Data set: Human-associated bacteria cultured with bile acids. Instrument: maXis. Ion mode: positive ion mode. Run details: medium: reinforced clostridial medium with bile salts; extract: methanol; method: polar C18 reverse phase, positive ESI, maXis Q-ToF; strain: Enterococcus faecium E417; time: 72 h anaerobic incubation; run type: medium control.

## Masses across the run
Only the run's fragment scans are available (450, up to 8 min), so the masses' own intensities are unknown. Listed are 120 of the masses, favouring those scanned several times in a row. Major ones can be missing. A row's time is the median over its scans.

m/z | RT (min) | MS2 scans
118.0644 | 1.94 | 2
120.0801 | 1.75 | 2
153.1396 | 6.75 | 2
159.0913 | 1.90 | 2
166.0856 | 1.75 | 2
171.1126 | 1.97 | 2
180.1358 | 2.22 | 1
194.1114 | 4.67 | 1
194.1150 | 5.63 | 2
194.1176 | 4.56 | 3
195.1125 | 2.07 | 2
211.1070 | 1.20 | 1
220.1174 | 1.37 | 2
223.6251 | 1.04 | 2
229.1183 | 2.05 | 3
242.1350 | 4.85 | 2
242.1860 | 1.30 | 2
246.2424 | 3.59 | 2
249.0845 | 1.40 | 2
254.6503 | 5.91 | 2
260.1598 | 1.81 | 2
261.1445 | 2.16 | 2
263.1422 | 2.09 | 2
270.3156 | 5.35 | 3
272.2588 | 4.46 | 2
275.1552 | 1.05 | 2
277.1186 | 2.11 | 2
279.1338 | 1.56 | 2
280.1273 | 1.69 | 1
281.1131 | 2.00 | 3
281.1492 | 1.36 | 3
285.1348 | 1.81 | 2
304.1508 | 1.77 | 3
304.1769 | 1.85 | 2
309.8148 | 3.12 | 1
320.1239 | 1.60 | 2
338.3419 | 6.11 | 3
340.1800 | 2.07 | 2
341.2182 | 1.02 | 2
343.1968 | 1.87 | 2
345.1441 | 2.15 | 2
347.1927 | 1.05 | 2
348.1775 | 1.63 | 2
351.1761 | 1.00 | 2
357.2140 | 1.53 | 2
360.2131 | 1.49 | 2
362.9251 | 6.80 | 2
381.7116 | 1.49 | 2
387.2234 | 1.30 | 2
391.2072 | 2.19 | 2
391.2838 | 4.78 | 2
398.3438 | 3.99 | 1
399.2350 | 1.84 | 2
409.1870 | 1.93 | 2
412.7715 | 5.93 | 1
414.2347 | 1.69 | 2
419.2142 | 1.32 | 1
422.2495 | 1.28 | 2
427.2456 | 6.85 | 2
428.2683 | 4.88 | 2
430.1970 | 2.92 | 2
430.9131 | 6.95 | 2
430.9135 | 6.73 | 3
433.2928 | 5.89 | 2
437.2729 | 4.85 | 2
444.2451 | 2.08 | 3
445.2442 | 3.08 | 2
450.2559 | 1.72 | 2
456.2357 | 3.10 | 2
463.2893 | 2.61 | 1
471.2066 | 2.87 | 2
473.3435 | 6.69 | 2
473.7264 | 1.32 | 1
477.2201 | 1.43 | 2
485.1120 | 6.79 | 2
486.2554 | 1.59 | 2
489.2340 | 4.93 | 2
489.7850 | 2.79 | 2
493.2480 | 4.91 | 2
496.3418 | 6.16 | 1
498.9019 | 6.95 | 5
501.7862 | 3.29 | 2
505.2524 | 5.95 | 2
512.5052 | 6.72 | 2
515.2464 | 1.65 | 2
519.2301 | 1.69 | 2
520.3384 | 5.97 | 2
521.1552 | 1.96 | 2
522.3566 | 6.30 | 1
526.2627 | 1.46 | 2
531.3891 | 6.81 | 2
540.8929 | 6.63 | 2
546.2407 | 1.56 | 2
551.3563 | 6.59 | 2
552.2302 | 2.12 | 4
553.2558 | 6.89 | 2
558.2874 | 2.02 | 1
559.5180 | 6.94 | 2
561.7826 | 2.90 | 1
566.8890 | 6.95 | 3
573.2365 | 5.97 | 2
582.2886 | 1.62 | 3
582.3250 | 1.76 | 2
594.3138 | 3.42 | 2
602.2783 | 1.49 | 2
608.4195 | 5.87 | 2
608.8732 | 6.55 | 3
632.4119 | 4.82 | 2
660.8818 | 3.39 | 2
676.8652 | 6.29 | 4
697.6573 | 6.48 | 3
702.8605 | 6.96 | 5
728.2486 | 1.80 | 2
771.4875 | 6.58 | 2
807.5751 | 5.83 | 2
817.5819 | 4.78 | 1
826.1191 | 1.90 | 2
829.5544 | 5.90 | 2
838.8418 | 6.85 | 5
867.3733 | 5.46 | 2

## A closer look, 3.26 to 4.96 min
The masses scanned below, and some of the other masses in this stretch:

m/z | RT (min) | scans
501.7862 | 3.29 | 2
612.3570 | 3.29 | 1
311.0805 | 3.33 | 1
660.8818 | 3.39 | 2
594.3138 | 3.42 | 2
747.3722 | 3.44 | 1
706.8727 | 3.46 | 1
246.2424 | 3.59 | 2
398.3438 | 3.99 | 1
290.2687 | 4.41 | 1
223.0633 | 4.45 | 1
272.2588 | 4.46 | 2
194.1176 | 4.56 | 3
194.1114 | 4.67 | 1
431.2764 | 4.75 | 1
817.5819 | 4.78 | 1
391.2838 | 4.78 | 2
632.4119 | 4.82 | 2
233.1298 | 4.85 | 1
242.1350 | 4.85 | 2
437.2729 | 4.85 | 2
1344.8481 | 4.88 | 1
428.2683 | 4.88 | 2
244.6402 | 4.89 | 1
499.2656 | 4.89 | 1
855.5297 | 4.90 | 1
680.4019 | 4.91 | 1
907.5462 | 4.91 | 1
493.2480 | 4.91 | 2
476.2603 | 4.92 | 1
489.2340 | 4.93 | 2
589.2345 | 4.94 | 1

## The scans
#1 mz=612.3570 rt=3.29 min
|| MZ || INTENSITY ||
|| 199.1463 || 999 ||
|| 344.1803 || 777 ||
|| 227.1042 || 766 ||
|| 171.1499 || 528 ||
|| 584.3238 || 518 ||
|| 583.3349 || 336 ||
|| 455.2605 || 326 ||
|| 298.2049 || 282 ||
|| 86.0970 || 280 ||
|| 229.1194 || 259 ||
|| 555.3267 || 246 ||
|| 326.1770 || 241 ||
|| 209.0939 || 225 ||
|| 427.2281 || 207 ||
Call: Mass differences fit C2H4 to 584.3238. Small ions: 171.1499 C9H19N2O+, 86.0970 C5H12N+. No formula scored well. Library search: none.

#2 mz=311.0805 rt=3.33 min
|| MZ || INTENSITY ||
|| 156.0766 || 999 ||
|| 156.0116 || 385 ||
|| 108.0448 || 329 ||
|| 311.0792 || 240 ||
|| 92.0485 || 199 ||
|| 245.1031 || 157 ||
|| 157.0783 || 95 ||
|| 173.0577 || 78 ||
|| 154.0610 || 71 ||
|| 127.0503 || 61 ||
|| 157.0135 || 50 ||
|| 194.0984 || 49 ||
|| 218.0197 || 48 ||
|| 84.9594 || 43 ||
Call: Likely Sulfadimethoxine, COc1cc(NS(=O)(=O)c2ccc(N)cc2)nc(OC)n1 (C12H14N4O4S, [M+H]+). Class: Benzene and substituted derivatives.
Peak assignments: m/z 311.0792 precursor | m/z 245.1031 C12H13N4O2+ (loss of H2O2S) | m/z 156.0766 C6H10N3O2+ | m/z 156.0116 C6H6NO2S+ | m/z 154.0610 C6H8N3O2+ | m/z 127.0503 C5H7N2O2+ | m/z 108.0448 C6H6NO+
Chance of each structure for C12H14N4O4S [M+H]+: 0.77 Sulfadimethoxine, COc1cc(NS(=O)(=O)c2ccc(N)cc2)nc(OC)n1 | 0.09 sulphamoprine, COc1cc(OC)nc(NS(=O)(=O)c2ccc(N)cc2)n1 | 0.05 Sulfadoxine, COc1ncnc(NS(=O)(=O)c2ccc(N)cc2)c1OC | 0.09 other

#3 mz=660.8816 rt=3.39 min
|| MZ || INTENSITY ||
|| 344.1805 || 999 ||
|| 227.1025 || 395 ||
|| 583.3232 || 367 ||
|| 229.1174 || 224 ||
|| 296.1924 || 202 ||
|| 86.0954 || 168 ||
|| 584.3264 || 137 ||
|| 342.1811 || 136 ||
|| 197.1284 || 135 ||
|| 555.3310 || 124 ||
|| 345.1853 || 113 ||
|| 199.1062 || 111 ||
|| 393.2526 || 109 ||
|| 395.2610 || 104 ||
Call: Small ions: 86.0954 C5H12N+. No formula scored well. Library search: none.

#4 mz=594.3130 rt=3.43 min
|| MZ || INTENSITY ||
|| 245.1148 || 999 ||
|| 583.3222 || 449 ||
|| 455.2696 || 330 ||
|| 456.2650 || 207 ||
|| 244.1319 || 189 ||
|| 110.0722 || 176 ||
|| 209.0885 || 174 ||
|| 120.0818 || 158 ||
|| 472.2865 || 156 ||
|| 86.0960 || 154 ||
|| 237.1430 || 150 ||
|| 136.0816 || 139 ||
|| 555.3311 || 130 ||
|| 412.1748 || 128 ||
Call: Small ions: 86.0960 C5H12N+. No formula scored well. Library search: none.

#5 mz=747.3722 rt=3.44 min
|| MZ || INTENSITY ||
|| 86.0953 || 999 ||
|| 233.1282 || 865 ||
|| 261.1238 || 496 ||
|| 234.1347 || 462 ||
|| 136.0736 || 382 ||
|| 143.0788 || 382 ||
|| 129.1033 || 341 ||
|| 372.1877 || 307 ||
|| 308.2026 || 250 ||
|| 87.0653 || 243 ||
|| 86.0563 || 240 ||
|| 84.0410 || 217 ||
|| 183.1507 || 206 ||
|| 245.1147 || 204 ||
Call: Likely formula C39H50N6O9 ([M+H]+, ion C39H51N6O9+). This scan alone may not settle the call.
Peak assignments: m/z 372.1877 C15H26N5O6+ | m/z 308.2026 C21H26NO+ | m/z 261.1238 C14H17N2O3+ | m/z 245.1147 C11H13N6O+ | m/z 233.1282 C13H17N2O2+

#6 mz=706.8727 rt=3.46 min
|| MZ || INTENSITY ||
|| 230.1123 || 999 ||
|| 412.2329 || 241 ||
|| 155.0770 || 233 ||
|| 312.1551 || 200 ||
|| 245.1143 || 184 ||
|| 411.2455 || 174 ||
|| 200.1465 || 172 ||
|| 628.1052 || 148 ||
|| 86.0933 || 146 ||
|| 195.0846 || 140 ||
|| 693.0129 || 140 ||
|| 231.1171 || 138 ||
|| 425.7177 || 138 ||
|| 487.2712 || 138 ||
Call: No formula scored well. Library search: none.

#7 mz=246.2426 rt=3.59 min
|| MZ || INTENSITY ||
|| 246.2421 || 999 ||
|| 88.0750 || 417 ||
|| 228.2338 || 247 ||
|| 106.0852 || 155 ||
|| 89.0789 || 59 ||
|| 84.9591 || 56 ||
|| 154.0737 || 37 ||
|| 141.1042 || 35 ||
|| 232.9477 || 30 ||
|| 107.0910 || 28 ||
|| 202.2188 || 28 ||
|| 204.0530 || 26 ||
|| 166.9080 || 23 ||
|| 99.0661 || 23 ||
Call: Composition C14H32NO2+; not identified further. This scan alone may not settle the call.

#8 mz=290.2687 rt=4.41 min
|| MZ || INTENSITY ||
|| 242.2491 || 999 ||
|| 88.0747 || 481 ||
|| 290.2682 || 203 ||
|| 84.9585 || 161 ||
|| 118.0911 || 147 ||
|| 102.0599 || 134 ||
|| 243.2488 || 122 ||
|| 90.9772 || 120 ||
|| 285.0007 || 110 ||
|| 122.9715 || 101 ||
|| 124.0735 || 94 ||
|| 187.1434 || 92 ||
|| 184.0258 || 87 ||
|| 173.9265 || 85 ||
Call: Best ion formula, uncertain: C16H36NO3+.
Peak assignments: m/z 290.2682 precursor | m/z 242.2491 C15H32NO+ (loss of CH4O2) | m/z 88.0747 C4H10NO+

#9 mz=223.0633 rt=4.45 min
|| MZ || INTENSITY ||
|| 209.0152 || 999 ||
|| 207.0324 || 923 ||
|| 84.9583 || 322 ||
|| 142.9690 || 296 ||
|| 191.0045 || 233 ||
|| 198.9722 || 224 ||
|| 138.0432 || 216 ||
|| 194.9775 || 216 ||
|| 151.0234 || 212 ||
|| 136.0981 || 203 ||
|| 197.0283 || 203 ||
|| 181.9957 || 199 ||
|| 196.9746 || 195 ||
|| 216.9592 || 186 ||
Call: Best ion formula, uncertain: C9H19S3+. This scan alone may not settle the call. Some main peaks are unassigned, so the spectrum may be mixed.

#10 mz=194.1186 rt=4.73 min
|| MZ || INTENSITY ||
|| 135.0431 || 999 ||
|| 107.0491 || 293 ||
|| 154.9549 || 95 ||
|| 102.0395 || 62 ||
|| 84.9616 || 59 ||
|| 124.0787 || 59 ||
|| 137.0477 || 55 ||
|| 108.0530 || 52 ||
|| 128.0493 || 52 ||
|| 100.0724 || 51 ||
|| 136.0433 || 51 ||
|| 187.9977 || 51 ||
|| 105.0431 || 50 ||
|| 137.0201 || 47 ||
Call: Composition C11H16NO2+; not identified further. This scan alone may not settle the call.
Peak assignments: m/z 135.0431 C8H7O2+ (loss of C3H9N) | m/z 128.0493 C9H6N+ | m/z 107.0491 C7H7O+ (loss of C4H9NO)
Chance of each structure: 0.11 (4-carboxyphenyl)methyl-trimethylazanium, C[N+](C)(C)Cc1ccc(C(=O)O)cc1 as [M]+ | 0.03 2-phenyl-2-(trimethylazaniumyl)acetate, C[N+](C)(C)C(C(=O)[O-])c1ccccc1 as [M+H]+ | 0.03 C[N+](C)(C)CC(=O)c1ccc(O)cc1 as [M]+ (in silico) | 0.83 other

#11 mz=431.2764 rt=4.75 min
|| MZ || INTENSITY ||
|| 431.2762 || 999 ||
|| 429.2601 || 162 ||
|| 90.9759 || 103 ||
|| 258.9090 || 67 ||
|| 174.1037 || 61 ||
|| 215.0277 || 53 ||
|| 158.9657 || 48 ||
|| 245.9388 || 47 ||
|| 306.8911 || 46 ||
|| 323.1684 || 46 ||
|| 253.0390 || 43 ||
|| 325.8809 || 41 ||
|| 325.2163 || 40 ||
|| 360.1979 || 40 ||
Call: Composition C24H40NaO5+; not identified further. This scan alone may not settle the call.

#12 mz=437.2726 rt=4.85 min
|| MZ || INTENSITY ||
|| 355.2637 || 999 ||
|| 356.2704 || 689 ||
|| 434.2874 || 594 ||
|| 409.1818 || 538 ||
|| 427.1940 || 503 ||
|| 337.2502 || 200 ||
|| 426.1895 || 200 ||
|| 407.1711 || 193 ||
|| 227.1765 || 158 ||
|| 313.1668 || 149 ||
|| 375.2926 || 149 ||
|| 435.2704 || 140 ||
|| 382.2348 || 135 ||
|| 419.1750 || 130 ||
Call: Best ion formula, uncertain: C25H41O4S+. This scan alone may not settle the call. Some main peaks are unassigned, so the spectrum may be mixed.

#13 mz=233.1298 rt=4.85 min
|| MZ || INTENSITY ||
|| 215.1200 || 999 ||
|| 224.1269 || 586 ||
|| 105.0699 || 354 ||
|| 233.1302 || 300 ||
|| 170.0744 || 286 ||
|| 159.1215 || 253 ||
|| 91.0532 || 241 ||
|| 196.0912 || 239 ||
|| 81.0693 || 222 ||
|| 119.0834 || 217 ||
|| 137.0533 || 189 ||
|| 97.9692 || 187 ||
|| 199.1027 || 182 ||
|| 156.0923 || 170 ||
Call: Mass differences fit H2O to 215.1200. Small ions: 105.0699 C8H9+, 81.0693 C6H9+. No formula scored well. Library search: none.

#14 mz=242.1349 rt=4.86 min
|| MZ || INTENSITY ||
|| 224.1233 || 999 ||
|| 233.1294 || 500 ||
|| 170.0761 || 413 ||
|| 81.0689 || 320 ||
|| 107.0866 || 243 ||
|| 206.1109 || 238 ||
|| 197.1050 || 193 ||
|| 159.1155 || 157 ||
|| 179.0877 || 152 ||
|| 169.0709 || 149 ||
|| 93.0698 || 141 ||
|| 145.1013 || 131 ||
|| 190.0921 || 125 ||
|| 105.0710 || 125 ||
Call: Mass differences fit H2O to 224.1233. No formula scored well. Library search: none.

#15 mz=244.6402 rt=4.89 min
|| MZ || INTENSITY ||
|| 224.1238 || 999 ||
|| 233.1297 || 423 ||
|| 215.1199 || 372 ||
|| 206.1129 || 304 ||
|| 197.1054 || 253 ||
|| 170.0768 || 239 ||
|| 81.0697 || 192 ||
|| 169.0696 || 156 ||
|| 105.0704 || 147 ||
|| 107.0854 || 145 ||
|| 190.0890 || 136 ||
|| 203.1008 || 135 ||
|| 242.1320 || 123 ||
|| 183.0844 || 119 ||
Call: No formula scored well. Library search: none.

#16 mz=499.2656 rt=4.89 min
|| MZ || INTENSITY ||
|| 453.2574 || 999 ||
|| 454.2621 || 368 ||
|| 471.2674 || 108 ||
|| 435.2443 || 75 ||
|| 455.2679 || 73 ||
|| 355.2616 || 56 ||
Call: Best ion formula, uncertain: C27H40NaO7+. This scan alone may not settle the call.

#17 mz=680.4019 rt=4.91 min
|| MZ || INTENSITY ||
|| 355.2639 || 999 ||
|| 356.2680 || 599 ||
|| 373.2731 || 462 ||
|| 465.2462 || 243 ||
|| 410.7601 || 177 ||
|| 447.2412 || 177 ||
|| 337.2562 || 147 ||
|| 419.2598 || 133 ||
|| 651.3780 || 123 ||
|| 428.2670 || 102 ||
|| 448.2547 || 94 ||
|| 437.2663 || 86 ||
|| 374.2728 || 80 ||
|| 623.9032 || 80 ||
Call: Best ion formula, uncertain: C36H58NO11+. This scan alone may not settle the call.
Peak assignments: m/z 465.2462 C25H37O8+ | m/z 448.2547 C21H38NO9+ | m/z 373.2731 C24H37O3+ | m/z 355.2639 C24H35O2+

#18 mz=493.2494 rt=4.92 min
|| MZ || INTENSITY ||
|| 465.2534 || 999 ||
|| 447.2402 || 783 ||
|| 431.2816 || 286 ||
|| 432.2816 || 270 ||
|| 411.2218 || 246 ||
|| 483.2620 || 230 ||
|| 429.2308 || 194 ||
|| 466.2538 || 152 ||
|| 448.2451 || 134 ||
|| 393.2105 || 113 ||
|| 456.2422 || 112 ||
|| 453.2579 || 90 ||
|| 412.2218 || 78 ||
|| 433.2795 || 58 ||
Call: Mass differences fit CO to 465.2534. Ranked ion formulas (unconfirmed): C24H37N4O5S+, score 0.11. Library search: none.

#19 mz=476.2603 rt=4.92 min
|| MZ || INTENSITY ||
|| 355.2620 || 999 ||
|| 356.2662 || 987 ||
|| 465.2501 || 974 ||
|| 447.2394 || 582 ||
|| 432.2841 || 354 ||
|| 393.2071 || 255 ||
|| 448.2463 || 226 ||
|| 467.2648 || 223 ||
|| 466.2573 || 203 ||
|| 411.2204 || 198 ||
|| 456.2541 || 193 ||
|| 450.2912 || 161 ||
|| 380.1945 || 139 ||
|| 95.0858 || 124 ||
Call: Mass differences fit HF to 456.2541. Small ions: 95.0858 C7H11+. No formula scored well. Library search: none.

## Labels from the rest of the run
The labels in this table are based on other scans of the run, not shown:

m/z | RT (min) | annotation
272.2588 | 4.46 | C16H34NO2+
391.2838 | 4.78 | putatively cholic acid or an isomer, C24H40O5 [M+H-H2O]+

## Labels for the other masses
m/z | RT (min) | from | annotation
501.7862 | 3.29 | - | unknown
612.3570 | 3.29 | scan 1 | unknown
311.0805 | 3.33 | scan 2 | likely Sulfadimethoxine, C12H14N4O4S [M+H]+, often an added standard
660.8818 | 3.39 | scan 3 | unknown
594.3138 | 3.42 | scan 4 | unknown
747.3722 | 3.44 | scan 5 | probably C39H50N6O9 [M+H]+
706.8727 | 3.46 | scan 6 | unknown
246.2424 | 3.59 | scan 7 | probably C14H32NO2+
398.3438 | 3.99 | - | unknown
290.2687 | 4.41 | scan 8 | tentatively C16H36NO3+
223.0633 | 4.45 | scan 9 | tentatively C9H19S3+ (the spectrum may be mixed)
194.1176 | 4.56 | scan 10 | probably C11H16NO2+
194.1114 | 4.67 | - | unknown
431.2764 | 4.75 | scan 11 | probably C24H40NaO5+
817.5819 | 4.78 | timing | probably [2M+H]+ of the molecule that gives 391.2838 (putatively cholic acid or an isomer)
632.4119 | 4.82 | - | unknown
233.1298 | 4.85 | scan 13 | unknown
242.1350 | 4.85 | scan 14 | unknown
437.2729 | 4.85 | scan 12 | tentatively C25H41O4S+ (the spectrum may be mixed)
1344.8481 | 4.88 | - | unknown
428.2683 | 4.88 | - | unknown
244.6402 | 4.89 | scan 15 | unknown
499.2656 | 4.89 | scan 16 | tentatively C27H40NaO7+
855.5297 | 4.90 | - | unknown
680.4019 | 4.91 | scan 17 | tentatively C36H58NO11+
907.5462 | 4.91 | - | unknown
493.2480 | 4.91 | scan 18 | unknown
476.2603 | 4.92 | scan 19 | unknown
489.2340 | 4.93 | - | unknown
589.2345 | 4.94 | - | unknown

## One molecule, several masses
- At 4.78 min, 2 masses probably come from one molecule, putatively cholic acid or an isomer (C24H40O5): 391.2838 [M+H-H2O]+ and 817.5819 [2M+H]+.